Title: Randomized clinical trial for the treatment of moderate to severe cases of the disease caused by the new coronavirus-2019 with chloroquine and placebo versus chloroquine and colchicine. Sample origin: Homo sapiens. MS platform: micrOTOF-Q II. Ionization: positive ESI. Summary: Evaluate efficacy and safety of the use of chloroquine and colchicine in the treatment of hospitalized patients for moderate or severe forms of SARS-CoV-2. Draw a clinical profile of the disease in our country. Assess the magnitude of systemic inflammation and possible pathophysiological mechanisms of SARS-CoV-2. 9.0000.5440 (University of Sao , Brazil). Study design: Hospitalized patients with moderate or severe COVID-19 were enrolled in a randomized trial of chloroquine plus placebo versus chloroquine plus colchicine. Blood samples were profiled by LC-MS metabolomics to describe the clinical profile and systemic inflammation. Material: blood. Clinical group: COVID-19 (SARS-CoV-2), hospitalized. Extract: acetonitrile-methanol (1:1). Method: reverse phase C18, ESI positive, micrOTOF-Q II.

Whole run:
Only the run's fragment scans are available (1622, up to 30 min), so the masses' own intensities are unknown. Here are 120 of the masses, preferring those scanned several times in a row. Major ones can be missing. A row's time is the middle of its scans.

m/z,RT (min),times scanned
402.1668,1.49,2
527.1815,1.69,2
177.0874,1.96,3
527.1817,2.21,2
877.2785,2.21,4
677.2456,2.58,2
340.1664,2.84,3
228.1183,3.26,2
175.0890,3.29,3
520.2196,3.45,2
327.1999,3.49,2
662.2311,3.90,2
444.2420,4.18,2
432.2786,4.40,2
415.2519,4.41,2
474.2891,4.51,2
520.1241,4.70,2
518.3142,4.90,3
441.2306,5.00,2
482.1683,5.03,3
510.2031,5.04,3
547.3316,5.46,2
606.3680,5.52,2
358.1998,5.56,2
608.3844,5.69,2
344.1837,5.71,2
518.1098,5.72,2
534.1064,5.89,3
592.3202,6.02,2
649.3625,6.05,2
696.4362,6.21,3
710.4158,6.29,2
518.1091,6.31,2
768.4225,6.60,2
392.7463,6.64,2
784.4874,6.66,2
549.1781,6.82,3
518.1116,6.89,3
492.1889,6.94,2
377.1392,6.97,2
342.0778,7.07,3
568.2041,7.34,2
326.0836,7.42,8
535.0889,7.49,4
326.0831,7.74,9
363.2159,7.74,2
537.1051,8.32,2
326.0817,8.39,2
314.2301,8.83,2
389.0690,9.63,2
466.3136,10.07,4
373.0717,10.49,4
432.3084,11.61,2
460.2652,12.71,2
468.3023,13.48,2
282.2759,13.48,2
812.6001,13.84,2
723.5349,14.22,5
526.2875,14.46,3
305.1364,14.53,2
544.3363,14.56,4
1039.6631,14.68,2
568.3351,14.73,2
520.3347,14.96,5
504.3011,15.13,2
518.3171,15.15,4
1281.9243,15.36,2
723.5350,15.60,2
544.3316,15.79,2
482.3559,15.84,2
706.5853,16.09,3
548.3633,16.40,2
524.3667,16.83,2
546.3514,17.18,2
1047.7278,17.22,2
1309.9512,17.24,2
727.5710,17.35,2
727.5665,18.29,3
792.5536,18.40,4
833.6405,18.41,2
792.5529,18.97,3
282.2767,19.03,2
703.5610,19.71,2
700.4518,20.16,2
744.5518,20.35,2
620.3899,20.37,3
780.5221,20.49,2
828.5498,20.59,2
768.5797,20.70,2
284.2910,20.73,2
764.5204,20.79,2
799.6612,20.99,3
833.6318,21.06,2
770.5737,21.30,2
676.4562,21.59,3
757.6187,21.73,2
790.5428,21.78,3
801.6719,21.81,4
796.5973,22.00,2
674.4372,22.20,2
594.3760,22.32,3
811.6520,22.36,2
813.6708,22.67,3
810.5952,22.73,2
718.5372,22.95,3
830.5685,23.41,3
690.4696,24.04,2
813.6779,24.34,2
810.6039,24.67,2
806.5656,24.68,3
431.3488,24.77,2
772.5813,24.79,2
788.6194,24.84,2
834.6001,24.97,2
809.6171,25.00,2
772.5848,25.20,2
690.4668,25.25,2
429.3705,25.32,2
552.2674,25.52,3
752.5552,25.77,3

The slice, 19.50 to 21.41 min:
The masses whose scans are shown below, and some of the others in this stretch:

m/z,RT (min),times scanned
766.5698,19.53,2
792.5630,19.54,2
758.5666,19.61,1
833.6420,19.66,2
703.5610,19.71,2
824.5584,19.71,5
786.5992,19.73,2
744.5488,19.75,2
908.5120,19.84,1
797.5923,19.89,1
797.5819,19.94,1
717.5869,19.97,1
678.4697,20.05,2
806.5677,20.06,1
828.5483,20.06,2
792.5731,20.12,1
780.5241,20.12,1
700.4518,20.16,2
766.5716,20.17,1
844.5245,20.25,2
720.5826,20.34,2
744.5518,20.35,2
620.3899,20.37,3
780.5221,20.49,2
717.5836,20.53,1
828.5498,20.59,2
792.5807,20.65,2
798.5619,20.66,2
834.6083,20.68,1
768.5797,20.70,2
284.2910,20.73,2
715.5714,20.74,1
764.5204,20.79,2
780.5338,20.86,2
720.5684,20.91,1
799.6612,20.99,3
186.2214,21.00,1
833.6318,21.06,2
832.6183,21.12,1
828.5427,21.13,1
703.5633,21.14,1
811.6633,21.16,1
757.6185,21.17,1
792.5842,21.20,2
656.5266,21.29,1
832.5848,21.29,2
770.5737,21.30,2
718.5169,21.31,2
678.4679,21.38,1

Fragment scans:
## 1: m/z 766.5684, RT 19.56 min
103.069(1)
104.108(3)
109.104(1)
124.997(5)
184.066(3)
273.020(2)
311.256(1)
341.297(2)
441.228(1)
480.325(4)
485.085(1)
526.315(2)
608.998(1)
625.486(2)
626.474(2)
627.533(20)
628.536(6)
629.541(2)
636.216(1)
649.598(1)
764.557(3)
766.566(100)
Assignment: Tentative composition C44H81NO7P+. A better scan would help confirm this. Confidence 0.72.
Assigned peaks: 104.108 C5H14NO+; 311.256 C19H35O3+; 480.325 C27H47NO4P+; 627.533 C41H71O4+ (loss of C3H10NO3P); 766.566 C44H81NO7P+ precursor

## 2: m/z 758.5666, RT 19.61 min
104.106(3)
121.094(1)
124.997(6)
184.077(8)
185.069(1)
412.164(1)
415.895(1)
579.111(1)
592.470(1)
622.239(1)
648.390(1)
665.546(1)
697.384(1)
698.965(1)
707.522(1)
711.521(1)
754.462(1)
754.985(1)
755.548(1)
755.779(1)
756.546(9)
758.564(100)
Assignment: The ion is C42H81NO8P+.

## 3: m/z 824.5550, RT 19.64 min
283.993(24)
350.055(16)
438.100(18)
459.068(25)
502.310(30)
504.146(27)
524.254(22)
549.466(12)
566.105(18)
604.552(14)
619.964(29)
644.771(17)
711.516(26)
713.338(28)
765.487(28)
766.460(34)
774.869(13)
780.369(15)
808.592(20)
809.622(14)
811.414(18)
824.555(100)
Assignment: The ion is C44H84KNO8P+. Another ion of the same compound would help confirm this. Some main peaks are unassigned, so the spectrum may be mixed.

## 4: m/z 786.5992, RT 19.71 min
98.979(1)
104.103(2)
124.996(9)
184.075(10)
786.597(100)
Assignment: The ion is C44H85NO8P+.

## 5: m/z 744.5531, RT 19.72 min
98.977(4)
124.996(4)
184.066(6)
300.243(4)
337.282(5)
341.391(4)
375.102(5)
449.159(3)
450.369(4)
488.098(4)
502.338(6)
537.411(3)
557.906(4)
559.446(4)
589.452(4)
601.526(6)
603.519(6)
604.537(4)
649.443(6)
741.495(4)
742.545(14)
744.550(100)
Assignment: Tentative composition C41H79NO8P+.

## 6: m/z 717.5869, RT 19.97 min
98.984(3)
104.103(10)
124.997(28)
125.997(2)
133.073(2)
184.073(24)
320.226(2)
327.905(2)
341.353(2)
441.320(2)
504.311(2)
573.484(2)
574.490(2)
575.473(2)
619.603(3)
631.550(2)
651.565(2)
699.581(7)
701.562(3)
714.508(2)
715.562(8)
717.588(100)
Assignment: sphingomyelin; SM 35:1;O2; C40H81N2O6P; [M+H]+. Only the total of carbons and double bonds is known.
Assigned peaks: 98.984 H4O4P+; 124.997 C4HN2O3+; 341.353 C21H45N2O+; 575.473 C33H68O5P+ (loss of C7H14N2O); 631.550 C36H76N2O4P+ (loss of C4H6O2); 699.581 C40H80N2O5P+ (loss of H2O); 701.562 C39H78N2O6P+ (loss of CH4); 717.588 C40H82N2O6P+ precursor

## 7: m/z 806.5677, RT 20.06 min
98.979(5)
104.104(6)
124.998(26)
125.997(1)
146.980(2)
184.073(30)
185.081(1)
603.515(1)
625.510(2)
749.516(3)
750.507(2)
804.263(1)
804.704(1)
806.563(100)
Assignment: Tentative composition C44H82NNaO8P+. Another ion of the same compound would help confirm this.

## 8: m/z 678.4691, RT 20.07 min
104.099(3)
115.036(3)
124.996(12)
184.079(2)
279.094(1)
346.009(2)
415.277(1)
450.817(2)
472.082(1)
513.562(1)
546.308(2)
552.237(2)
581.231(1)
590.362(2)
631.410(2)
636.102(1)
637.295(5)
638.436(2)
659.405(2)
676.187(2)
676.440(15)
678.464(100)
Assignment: Tentative composition C35H69NO9P+.

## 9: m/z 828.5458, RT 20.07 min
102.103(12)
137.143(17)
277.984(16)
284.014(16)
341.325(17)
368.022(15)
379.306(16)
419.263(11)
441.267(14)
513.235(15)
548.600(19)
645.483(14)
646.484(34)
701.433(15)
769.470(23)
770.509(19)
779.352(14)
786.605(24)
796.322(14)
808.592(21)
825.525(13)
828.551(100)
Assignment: Precursor loses C3H9N to 769.470. Small ions: 102.103 C4H12N3+. Formula: undetermined. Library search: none.

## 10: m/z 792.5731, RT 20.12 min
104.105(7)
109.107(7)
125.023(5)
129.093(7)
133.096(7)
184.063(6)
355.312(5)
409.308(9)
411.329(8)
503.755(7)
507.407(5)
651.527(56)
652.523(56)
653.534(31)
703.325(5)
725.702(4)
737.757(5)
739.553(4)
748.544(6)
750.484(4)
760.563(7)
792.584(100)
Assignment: Tentative composition C42H83NO10P+. A better scan would help confirm this. Confidence 0.76.
Assigned peaks: 125.023 C6H5O3+; 507.407 C31H55O5+; 651.527 C36H76O7P+ (loss of C6H7NO3); 652.523 C35H75NO7P+ (loss of C7H8O3); 653.534 C39H73O7+ (loss of C3H10NO3P); 739.553 C39H80O10P+ (loss of C3H3N); 748.544 C40H79NO9P+ (loss of C2H4O)

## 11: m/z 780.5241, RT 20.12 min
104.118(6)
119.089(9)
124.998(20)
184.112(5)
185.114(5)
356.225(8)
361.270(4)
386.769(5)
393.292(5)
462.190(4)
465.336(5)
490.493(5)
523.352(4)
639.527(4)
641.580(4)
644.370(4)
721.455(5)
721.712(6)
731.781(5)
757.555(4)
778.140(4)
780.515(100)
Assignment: Precursor loses C3H9N to 721.455. Small ions: 104.118 C4H14N3+. Formula: undetermined. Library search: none.

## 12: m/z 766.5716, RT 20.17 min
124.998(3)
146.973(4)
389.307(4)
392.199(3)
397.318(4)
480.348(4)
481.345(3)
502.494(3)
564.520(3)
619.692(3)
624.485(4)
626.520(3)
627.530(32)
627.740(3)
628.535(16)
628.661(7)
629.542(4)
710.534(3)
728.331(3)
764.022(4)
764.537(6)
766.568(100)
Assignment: Tentative composition C44H81NO7P+. Another ion of the same compound would help confirm this. Confidence 0.60.
Assigned peaks: 124.998 C2H6O4P+; 480.348 C24H51NO6P+; 481.345 C28H50O4P+; 502.494 C34H64NO+; 626.520 C37H73NO4P+ (loss of C7H8O3); 766.568 C44H81NO7P+ precursor

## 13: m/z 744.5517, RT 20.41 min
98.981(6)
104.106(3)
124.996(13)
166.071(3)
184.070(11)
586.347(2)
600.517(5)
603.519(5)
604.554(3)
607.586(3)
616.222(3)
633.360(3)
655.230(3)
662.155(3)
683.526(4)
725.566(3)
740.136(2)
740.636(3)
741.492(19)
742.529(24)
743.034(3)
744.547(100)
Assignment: Tentative composition C41H79NO8P+.

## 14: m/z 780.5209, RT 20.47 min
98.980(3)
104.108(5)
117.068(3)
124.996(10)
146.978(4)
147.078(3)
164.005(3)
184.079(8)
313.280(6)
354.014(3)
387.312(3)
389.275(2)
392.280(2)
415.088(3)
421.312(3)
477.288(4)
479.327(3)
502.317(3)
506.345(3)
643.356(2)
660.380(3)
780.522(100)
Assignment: Small ions: 104.108 C5H14NO+. Formula: undetermined. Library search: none.

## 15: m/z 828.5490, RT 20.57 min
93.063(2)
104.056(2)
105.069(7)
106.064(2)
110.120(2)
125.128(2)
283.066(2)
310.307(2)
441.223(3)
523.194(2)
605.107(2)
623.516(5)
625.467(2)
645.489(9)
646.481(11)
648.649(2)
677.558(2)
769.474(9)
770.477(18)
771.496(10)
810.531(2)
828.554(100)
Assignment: A weak lead: PC O-38:7;O, C46H80NO8P, [M+Na]+. Confidence 0.69.
Assigned peaks: 310.307 C20H40NO+; 769.474 C43H71NaO8P+ (loss of C3H9N); 770.477 C42H70NNaO8P+ (loss of C4H10); 771.496 C43H73NaO8P+ (loss of C3H7N); 810.531 C46H78NNaO7P+ (loss of H2O); 828.554 C46H80NNaO8P+ precursor

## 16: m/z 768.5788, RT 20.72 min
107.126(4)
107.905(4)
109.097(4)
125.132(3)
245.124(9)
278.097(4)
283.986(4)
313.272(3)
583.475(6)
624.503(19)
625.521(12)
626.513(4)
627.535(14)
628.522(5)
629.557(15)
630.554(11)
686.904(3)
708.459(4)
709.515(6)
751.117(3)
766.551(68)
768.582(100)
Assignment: Tentative composition C44H83NO7P+. Another ion of the same compound would help confirm this.

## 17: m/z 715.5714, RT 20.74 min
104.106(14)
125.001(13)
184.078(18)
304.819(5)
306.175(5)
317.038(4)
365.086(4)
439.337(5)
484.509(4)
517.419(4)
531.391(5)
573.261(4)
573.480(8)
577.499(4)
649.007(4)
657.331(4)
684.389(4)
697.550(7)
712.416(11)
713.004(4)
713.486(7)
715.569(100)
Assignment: Tentative composition C40H80N2O6P+.

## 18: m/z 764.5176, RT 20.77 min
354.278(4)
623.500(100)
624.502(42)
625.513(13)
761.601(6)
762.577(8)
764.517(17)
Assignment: Fragments are those of a phosphatidylethanolamine. Mass fits PE 38:6, C43H74NO8P, as [M+H]+. Only the total of carbons and double bonds is known.
Assigned peaks: 623.500 C41H67O4+ (loss of C2H8NO4P); 764.517 C43H75NO8P+ precursor

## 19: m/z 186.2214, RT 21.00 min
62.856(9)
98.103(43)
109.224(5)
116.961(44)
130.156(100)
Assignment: Tentative composition C12H28N+. Some main peaks are unassigned, so the spectrum may be mixed.

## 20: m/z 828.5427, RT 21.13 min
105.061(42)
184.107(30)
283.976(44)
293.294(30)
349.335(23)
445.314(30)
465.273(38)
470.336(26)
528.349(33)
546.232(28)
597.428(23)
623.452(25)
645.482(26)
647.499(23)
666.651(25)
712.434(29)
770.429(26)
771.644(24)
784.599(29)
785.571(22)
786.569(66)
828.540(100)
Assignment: Tentative composition C46H80NNaO8P+. Another ion of the same compound would help confirm this.

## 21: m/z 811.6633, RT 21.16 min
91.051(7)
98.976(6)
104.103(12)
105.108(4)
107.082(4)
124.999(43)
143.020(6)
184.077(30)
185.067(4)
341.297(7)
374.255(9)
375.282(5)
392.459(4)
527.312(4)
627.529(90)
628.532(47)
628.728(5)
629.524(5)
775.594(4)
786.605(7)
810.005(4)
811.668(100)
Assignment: Tentative composition C47H92N2O6P+. Confidence 0.74. Likely class: Sphingolipids.
Assigned peaks: 91.051 C2H7N2O2+; 107.082 C3H11N2O2+; 184.077 C12H10NO+; 185.067 C4H14N2O4P+; 629.524 C37H74O5P+ (loss of C10H18N2O); 811.668 C47H92N2O6P+ precursor

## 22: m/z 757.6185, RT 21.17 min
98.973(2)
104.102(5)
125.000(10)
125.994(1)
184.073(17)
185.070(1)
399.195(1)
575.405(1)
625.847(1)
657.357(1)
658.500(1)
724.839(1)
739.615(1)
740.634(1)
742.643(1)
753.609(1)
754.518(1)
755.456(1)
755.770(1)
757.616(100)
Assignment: sphingomyelin; SM 38:2;O2; C43H85N2O6P; [M+H]+.
Assigned peaks: 125.000 C2H6O4P+; 125.994 CH5NO4P+; 739.615 C43H84N2O5P+ (loss of H2O); 757.616 C43H86N2O6P+ precursor

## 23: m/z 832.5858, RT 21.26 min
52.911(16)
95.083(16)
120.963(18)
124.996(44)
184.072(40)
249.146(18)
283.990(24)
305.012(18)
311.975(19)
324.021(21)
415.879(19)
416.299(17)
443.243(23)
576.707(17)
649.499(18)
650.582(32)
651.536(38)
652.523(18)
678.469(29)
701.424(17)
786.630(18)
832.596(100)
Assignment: Tentative composition C46H84NNaO8P+. Another ion of the same compound would help confirm this.

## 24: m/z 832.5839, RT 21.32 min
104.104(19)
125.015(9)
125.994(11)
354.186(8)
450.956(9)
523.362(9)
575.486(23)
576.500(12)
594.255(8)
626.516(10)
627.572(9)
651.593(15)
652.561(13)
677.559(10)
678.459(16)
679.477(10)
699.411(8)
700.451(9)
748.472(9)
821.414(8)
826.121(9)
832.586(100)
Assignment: Tentative composition C48H83NO8P+. A better scan would help confirm this.

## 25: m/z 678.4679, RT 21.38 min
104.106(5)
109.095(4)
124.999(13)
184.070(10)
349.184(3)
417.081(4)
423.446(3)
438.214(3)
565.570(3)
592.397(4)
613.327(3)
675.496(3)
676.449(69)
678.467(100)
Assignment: Tentative composition C35H69NO9P+.

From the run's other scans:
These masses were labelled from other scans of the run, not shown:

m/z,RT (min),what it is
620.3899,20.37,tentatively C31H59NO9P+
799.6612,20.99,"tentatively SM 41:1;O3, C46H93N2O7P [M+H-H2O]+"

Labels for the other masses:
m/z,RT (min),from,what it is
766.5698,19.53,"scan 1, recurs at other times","tentatively C44H81NO7P+ (perhaps background, or a peak's tail)"
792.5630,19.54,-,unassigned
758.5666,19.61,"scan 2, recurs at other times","probably C42H81NO8P+ (perhaps background, or a peak's tail)"
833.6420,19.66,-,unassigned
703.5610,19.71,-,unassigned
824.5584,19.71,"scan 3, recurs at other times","probably C44H84KNO8P+ (the spectrum may be mixed) (perhaps background, or a peak's tail)"
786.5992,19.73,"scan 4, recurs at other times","probably C44H85NO8P+ (perhaps background, or a peak's tail)"
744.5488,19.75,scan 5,tentatively C41H79NO8P+
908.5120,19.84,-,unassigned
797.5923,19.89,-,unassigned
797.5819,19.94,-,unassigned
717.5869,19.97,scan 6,"SM 35:1;O2, C40H81N2O6P [M+H]+"
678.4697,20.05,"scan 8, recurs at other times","tentatively C35H69NO9P+ (perhaps background, or a peak's tail)"
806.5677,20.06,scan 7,tentatively C44H82NNaO8P+
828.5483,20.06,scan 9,unassigned
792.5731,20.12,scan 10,tentatively C42H83NO10P+
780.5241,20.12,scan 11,unassigned
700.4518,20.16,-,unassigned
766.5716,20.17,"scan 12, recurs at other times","tentatively C44H81NO7P+ (perhaps background, or a peak's tail)"
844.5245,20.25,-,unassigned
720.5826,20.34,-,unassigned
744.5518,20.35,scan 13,tentatively C41H79NO8P+
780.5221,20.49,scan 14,unassigned
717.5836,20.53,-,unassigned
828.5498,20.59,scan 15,"tentatively PC O-38:7;O, C46H80NO8P [M+Na]+"
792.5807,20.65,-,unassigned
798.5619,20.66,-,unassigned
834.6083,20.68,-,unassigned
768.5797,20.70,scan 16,tentatively C44H83NO7P+
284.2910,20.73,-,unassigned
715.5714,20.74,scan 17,tentatively C40H80N2O6P+
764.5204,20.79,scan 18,"PE 38:6, C43H74NO8P [M+H]+"
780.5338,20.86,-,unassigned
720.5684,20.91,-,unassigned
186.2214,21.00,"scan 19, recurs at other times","tentatively C12H28N+ (the spectrum may be mixed) (perhaps background, or a peak's tail)"
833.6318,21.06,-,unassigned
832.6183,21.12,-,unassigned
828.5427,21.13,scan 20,tentatively C46H80NNaO8P+
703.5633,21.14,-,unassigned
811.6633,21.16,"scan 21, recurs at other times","tentatively C47H92N2O6P+ (perhaps background, or a peak's tail)"
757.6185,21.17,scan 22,"SM 38:2;O2, C43H85N2O6P [M+H]+"
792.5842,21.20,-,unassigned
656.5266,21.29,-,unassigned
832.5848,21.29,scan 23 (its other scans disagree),tentatively C46H84NNaO8P+
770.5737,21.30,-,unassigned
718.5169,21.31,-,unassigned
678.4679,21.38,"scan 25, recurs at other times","tentatively C35H69NO9P+ (perhaps background, or a peak's tail)"